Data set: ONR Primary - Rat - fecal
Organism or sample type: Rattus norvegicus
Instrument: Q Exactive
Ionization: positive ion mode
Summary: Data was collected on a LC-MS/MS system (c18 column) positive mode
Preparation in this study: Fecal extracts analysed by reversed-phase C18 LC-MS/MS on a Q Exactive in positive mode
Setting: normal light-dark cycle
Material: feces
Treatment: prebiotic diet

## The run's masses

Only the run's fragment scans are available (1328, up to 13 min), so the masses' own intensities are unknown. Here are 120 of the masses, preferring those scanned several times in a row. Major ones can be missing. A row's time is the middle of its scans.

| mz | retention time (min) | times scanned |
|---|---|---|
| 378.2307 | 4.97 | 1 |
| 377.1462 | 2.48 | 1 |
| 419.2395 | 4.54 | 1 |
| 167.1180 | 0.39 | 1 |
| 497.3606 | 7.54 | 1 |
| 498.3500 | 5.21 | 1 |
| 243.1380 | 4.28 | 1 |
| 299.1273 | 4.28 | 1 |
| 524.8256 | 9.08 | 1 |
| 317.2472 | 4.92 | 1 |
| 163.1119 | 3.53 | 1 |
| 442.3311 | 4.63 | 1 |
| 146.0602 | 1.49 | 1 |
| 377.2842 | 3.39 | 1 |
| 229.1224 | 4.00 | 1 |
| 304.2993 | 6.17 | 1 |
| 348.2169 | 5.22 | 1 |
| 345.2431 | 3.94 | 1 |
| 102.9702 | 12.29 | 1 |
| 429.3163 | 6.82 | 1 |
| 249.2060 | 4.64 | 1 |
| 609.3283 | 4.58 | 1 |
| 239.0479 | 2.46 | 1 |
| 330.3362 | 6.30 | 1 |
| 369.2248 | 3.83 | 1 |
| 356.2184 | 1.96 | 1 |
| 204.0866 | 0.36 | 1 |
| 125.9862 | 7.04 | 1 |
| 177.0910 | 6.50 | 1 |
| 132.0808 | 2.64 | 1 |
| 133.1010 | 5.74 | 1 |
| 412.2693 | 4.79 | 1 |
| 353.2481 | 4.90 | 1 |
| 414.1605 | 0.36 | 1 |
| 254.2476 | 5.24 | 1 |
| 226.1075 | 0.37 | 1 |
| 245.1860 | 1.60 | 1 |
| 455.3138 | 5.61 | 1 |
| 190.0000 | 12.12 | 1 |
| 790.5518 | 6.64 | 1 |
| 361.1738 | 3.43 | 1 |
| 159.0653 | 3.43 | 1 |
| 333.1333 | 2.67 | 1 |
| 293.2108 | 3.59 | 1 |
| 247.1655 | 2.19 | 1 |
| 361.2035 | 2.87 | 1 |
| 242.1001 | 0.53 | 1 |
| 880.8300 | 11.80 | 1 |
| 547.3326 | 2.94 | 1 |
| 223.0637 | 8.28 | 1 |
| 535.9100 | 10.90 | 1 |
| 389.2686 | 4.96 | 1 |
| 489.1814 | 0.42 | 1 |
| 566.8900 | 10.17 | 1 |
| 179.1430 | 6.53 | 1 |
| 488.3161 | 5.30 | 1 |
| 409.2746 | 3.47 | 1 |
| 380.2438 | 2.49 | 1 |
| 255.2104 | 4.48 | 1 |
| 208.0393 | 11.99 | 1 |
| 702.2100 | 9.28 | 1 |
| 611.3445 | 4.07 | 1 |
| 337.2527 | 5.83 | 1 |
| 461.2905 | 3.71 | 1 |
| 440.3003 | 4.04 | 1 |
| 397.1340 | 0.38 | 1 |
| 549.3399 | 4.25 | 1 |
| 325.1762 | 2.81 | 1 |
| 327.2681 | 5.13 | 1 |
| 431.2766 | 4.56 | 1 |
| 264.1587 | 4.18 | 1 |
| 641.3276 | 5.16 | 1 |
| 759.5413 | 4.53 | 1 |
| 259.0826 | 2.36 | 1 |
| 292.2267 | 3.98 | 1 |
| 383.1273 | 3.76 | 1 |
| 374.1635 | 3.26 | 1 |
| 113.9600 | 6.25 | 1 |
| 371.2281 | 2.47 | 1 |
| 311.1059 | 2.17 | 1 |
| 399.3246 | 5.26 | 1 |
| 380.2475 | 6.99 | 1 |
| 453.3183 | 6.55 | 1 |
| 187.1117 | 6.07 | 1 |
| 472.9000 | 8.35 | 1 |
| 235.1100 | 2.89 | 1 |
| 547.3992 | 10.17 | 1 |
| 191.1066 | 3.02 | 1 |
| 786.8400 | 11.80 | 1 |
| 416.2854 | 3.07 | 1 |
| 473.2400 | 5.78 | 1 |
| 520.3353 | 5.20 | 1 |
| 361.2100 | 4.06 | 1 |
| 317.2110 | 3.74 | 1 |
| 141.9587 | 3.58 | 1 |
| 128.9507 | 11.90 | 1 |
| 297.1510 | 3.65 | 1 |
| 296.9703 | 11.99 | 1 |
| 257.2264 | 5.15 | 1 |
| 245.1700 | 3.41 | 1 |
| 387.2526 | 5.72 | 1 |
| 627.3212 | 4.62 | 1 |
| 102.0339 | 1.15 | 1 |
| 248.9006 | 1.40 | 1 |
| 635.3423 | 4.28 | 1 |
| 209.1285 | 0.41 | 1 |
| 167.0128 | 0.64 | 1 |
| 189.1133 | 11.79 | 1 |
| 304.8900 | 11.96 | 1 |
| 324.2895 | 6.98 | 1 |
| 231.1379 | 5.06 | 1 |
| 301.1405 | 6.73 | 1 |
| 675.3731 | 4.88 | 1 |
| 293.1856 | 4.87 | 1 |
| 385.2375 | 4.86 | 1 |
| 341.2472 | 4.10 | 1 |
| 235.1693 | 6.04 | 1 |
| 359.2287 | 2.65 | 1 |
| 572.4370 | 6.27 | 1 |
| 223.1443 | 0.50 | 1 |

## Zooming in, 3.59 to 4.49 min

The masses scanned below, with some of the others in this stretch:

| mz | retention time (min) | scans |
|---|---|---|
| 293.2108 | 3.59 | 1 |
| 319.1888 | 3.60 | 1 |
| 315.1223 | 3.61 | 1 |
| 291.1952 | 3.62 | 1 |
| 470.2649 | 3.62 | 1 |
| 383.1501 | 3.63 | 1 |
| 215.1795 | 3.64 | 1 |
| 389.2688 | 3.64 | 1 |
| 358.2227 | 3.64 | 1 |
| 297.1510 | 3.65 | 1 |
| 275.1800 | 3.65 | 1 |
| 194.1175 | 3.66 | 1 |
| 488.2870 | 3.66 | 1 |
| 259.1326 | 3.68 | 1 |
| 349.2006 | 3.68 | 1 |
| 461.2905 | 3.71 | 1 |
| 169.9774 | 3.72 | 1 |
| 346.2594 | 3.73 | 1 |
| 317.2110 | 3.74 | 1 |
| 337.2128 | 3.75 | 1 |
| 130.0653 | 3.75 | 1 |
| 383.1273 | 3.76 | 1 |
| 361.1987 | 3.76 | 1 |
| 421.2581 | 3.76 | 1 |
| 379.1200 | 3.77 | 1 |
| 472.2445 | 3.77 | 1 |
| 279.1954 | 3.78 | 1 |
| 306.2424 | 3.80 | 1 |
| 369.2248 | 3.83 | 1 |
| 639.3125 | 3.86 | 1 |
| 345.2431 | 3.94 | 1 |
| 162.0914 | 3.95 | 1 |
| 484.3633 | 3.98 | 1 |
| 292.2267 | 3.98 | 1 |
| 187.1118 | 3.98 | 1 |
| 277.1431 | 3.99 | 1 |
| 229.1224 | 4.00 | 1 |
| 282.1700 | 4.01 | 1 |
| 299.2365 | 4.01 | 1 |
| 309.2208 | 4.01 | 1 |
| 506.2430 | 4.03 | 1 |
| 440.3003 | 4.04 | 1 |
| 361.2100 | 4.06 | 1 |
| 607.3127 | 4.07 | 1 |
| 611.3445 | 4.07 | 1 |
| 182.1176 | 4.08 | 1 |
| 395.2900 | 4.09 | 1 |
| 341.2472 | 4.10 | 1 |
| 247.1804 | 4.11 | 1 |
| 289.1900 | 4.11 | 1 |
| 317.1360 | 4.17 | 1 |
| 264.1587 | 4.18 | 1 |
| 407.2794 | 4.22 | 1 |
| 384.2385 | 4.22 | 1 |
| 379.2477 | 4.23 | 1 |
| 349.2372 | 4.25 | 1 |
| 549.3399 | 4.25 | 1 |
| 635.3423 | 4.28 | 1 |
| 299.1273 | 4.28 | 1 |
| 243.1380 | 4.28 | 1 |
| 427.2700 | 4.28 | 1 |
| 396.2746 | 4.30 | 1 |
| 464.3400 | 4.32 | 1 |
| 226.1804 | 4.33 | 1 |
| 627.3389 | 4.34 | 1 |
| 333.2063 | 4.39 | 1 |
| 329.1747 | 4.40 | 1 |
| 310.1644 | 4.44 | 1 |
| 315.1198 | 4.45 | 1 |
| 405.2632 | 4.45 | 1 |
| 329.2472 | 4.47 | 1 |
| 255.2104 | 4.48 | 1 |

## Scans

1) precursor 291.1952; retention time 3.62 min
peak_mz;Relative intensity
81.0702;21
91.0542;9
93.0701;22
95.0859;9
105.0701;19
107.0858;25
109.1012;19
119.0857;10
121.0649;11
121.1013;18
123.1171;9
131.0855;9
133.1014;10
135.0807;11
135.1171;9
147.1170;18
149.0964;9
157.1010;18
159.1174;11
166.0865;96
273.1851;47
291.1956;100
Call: The ion is C18H27O3+. Confidence 1.00.

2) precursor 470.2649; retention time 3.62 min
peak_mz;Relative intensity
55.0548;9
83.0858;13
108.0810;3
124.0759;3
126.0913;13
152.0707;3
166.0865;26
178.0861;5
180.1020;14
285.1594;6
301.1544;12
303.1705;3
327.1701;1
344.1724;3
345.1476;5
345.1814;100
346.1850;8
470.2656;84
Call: Best ion formula, uncertain: C26H36N3O5+. May be an in-source fragment. Confidence 0.89.

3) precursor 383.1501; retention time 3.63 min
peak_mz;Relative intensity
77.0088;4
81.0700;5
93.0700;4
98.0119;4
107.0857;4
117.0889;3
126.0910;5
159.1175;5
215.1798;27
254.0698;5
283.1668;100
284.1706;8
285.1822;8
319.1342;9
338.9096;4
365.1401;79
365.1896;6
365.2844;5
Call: Fragment formulas: 365.1401 C17H26NaO5S+, 319.1342 C16H24NaO3S+, 285.1822 C17H26NaO2+, 215.1798 C16H23+, 159.1175 C12H15+, 81.0700 C6H9+. Best ion formula, uncertain: C17H28NaO6S+. Confidence 0.64.

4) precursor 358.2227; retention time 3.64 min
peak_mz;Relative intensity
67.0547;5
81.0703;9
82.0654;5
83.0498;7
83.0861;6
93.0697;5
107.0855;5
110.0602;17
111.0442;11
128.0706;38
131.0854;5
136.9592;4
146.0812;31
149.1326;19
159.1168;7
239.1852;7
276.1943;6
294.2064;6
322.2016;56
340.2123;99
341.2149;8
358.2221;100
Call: Best ion formula, uncertain: C18H32NO6+. This ion alone may not settle the call. Confidence 0.73.

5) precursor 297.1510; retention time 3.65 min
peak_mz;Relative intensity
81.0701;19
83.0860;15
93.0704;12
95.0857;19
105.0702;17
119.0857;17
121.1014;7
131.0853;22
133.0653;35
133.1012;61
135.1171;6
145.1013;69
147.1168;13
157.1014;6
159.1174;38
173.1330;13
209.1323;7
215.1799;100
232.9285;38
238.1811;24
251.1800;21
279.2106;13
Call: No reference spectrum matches. Tentative formulas, best first: C16H25O3S+, score 0.33. By mass alone: 159.1174 C12H15+, 145.1013 C11H13+, 133.1012 C10H13+, 131.0853 C10H11+, 95.0857 C7H11+.

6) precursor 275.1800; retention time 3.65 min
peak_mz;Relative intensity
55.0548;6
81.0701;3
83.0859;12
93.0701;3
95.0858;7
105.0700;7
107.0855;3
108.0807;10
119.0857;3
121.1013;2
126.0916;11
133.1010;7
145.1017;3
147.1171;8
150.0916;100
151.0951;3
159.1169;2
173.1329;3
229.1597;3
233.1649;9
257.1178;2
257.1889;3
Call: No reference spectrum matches. No confident formula. By mass alone: 126.0916 C7H12NO+, 105.0700 C8H9+, 95.0858 C7H11+, 83.0859 C6H11+, 55.0548 C4H7+.

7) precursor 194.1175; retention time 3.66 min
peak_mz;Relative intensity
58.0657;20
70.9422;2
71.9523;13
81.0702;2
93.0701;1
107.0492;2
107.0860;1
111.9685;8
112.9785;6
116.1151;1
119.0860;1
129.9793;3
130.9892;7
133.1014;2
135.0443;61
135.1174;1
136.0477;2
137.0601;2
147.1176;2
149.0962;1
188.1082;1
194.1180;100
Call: C11H16NO2+; most likely C11H16NO2 as [M]+. No structure assigned. Confidence 0.81.
Chance of each structure for C11H16NO2 [M]+: 0.48 (4-carboxyphenyl)methyl-trimethylazanium, C[N+](C)(C)Cc1ccc(C(=O)O)cc1; 0.03 (3-carboxyphenyl)methyl-trimethylazanium, C[N+](C)(C)Cc1cccc(C(=O)O)c1; 0.49 something else

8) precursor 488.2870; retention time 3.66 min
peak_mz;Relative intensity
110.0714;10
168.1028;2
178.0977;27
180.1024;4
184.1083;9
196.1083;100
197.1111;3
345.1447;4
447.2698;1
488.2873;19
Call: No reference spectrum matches. Tentative formulas, best first: C25H38N5O5+, score 0.19. By mass alone: 110.0714 C5H8N3+.

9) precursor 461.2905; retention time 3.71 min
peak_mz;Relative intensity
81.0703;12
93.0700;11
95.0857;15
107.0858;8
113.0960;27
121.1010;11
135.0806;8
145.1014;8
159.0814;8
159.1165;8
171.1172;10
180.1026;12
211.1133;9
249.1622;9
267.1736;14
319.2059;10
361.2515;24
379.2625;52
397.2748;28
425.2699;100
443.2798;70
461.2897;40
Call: The ion is C27H41O6+. Confidence 0.93.

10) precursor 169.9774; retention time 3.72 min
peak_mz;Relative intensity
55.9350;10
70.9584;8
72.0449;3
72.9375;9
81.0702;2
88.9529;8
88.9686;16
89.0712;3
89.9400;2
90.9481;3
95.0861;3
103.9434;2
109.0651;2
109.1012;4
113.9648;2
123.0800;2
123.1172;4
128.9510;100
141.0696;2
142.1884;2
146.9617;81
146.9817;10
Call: Reads as inorganic or metal-containing ion. Confidence 0.80.

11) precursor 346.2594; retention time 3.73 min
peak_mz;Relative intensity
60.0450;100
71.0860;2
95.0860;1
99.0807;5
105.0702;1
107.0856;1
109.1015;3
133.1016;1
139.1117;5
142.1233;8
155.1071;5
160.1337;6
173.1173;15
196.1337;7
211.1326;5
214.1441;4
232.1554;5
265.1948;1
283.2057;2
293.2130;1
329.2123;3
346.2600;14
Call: Best ion formula, uncertain: C18H36NO5+. A better scan would help confirm this. Confidence 0.81.

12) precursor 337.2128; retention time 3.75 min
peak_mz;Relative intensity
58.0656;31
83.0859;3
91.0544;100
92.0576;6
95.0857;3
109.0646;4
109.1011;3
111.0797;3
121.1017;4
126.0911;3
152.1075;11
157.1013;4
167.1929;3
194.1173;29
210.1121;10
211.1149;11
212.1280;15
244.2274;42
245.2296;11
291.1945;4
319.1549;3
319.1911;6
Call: Best ion formula, uncertain: C21H30NaO2+. This ion alone may not settle the call.

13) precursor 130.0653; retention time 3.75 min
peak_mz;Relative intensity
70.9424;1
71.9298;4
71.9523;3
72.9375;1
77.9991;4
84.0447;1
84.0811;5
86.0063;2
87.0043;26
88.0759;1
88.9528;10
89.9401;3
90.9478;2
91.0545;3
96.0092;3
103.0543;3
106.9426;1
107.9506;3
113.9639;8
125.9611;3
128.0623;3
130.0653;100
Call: Best ion formula, uncertain: C9H8N+. This ion alone may not settle the call.

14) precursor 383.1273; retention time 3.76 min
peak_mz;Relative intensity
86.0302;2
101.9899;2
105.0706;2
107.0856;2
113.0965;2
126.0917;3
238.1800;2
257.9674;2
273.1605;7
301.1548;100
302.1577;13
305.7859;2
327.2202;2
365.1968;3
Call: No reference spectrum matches. Tentative formulas, best first: C17H23N2O6S+, score 0.30.

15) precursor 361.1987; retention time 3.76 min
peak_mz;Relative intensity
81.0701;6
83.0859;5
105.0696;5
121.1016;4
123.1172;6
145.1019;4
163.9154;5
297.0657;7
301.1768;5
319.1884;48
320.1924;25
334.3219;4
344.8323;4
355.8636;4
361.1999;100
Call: Best ion formula, uncertain: C19H30NaO5+. This ion alone may not settle the call. Confidence 0.63.

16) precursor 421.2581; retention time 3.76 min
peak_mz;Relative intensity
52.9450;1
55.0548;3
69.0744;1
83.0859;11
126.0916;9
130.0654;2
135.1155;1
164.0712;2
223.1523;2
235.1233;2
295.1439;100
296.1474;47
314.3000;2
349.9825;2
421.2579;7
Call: Best ion formula, uncertain: C24H37O6+. This ion alone may not settle the call. Much of the strong signal is not assigned to this ion.

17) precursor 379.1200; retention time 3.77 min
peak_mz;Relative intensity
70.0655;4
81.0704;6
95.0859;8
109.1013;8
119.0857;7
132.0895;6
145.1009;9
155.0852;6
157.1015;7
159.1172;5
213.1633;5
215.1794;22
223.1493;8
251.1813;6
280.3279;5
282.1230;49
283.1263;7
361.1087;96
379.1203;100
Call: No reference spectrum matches. No confident formula. Mass differences fit H2O to 361.1087. By mass alone: 157.1015 C12H13+, 145.1009 C11H13+, 119.0857 C9H11+, 109.1013 C8H13+, 95.0859 C7H11+.

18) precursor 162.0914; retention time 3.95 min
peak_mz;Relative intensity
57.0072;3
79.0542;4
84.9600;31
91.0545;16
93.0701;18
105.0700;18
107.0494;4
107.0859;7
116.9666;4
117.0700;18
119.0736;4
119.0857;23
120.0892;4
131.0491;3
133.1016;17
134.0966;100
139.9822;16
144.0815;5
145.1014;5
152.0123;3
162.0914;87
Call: The ion is C10H12NO+. Confidence 0.95.

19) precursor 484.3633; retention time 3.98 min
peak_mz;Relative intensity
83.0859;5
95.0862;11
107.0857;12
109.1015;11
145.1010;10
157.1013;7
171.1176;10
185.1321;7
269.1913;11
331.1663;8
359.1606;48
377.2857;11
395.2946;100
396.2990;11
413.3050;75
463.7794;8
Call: Assigned ions: 413.3050 C27H41O3+, 395.2946 C27H39O2+, 107.0857 C8H11+. C27H50NO6+; most likely C27H46O6 as [M+NH4]+. No structure assigned. Confidence 0.97. Class: Steroids and steroid derivatives.

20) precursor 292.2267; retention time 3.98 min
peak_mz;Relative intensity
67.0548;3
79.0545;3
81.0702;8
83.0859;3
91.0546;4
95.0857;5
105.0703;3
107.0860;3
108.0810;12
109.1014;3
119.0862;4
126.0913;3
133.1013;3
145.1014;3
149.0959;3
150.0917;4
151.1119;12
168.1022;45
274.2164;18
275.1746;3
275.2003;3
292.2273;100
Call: The ion is C18H30NO2+. Confidence 0.97.

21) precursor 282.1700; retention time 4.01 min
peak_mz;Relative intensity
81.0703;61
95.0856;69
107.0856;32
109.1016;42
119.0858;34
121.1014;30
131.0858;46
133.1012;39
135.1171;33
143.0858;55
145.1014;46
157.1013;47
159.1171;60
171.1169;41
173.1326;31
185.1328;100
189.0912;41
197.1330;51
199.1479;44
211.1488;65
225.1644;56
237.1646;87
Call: Peaks explained: 185.1328 C14H17+, 159.1171 C12H15+, 157.1013 C12H13+, 143.0858 C11H11+, 95.0856 C7H11+, 81.0703 C6H9+. C15H24NO4+; most likely C15H20O4 as [M+NH4]+. No structure assigned. Confidence 0.99.

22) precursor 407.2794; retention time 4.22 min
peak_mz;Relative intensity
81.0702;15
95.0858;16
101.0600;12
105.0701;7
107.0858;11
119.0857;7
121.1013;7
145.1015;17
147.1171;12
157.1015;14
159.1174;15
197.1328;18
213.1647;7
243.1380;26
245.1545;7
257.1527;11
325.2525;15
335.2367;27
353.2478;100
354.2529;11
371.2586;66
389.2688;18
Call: Tentative: 3-alpha-7-beta-12-keto (C24H38O5, [M+H]+), C1(=O)CC2C(C(O)CC3CC(O)CCC32C)C2CCC(C(C)CCC(=O)O)C12C, or a close isomer. Compound class: Lipids and lipid-like molecules / Steroids and steroid derivatives.

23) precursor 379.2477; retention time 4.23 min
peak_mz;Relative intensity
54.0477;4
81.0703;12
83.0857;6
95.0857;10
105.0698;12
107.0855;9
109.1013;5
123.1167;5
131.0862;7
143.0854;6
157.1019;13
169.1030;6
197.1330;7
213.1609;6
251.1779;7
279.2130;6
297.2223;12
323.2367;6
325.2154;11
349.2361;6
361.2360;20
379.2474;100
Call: Assigned ions: 361.2360 C22H33O4+, 157.1019 C12H13+, 105.0698 C8H9+. The ion is C22H35O5+. Confidence 0.95. Class: Steroids and steroid derivatives.

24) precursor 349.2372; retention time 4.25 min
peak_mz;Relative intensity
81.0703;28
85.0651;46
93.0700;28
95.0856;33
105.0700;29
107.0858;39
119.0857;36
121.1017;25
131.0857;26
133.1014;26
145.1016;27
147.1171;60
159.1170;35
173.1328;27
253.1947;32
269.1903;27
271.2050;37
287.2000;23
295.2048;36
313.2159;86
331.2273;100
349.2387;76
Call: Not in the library, but it fragments like Alfaxalone (CC(=O)C1CCC2C3CCC4CC(O)CCC4(C)C3C(=O)CC12C) offset by +15.9949 = +O. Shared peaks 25, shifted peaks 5. That gives C21H32O4 ([M+H]+). Treat the relationship as a lead only.

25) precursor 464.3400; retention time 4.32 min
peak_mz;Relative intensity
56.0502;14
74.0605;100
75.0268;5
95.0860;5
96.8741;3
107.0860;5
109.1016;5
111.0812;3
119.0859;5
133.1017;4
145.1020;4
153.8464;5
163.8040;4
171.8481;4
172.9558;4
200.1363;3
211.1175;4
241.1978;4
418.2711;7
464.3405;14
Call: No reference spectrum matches. Tentative formulas, best first: C24H50NO5S+, score 0.58. If C24H50NO5S+: peaks explained: 107.0860 C8H11+, 75.0268 C3H7S+.

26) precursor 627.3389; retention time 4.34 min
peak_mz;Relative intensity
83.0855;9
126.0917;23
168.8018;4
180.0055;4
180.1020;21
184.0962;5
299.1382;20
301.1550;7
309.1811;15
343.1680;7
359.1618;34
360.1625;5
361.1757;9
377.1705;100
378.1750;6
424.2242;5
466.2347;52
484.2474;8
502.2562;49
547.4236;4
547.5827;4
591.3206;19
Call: Assigned ions: 502.2562 C26H36N3O7+, 466.2347 C26H32N3O5+, 377.1705 C19H25N2O6+, 359.1618 C19H23N2O5+. C33H47N4O8+; most likely C33H46N4O8 as [M+H]+. No structure assigned. Confidence 0.90. Class: Tetrapyrroles and derivatives.

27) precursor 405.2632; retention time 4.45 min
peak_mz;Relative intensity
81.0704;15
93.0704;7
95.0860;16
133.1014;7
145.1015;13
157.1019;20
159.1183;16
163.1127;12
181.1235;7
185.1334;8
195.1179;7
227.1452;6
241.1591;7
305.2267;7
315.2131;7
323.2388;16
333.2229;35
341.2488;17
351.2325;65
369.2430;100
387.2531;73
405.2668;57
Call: Level 3: C24H36O5 | [M+H]+ | 3a-7,12-diketo-cholanic-acid or isomer | CC(CCC(=O)O)C1CCC2C3C(=O)CC4CC(O)CCC4(C)C3CC(=O)C12C. Belongs to Lipids and lipid-like molecules > Steroids and steroid derivatives.

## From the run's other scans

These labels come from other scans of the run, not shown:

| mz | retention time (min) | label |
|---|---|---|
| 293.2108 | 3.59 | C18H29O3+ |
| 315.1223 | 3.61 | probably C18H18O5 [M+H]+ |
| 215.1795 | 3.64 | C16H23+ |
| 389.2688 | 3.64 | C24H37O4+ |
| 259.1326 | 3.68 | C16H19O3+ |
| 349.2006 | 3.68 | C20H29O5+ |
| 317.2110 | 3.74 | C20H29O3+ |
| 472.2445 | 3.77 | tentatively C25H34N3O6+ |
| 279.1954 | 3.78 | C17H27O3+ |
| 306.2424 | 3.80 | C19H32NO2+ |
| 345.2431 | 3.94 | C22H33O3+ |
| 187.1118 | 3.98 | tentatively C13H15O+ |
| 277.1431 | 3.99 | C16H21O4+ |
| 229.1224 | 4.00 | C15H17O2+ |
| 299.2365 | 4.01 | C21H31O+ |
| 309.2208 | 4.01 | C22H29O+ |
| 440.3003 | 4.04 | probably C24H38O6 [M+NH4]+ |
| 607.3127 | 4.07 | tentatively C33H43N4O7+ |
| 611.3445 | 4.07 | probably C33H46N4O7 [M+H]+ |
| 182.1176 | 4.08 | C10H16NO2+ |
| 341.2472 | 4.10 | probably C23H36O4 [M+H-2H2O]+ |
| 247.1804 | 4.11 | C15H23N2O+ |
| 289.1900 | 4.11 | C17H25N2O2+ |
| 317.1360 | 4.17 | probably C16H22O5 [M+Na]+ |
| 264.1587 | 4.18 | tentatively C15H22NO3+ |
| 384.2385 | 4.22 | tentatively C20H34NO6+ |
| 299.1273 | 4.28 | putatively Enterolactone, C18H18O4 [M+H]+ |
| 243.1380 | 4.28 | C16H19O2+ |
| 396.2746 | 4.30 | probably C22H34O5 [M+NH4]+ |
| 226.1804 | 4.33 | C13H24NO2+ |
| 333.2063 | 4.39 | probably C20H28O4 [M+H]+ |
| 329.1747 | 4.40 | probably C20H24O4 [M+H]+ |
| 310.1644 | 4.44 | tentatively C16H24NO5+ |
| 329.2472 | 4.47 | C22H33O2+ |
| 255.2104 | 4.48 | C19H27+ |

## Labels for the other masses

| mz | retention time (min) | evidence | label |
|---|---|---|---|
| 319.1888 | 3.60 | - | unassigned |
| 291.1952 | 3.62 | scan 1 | C18H27O3+ |
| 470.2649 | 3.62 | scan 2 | tentatively C26H36N3O5+ |
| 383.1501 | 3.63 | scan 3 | tentatively C17H28NaO6S+ |
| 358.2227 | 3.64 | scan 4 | tentatively C18H32NO6+ |
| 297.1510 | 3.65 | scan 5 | unassigned |
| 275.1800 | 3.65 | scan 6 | unassigned |
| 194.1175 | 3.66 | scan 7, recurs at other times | probably C11H16NO2 [M]+ (perhaps background, or a peak's tail) |
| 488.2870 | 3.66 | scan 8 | unassigned |
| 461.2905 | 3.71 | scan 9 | C27H41O6+ |
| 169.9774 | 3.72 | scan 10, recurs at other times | probably an inorganic or metal-containing ion (perhaps background, or a peak's tail) |
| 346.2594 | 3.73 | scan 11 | tentatively C18H36NO5+ |
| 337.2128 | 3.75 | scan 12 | tentatively C21H30NaO2+ |
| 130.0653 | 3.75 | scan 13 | tentatively C9H8N+ |
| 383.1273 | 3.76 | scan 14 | unassigned |
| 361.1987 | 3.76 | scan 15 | tentatively C19H30NaO5+ |
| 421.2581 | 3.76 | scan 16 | tentatively C24H37O6+ (the spectrum may be mixed) |
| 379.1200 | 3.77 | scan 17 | unassigned |
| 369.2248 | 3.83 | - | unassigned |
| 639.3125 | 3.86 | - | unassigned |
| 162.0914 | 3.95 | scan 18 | C10H12NO+ |
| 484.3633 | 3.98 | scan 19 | probably C27H46O6 [M+NH4]+ |
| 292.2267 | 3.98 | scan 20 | C18H30NO2+ |
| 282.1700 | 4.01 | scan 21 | probably C15H20O4 [M+NH4]+ |
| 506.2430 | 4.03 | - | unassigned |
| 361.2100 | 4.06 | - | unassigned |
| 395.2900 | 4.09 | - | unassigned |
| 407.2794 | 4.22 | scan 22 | tentatively 3-alpha-7-beta-12-keto or an isomer, C24H38O5 [M+H]+ |
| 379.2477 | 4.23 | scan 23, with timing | probably [M+H]+ of the molecule that gives 396.2746 (C22H34O5) |
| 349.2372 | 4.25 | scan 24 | probably C21H32O4 [M+H]+ |
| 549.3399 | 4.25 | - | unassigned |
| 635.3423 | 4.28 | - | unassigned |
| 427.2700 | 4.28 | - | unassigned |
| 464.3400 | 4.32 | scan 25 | unassigned |
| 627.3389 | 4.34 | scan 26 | probably C33H46N4O8 [M+H]+ |
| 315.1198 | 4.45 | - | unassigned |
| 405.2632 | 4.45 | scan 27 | tentatively 3a-7,12-diketo-cholanic-acid or an isomer, C24H36O5 [M+H]+ |

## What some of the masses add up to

- At 4.30 min, 2 masses probably come from one molecule, C22H34O5: 396.2746 [M+NH4]+ and 379.2477 [M+H]+.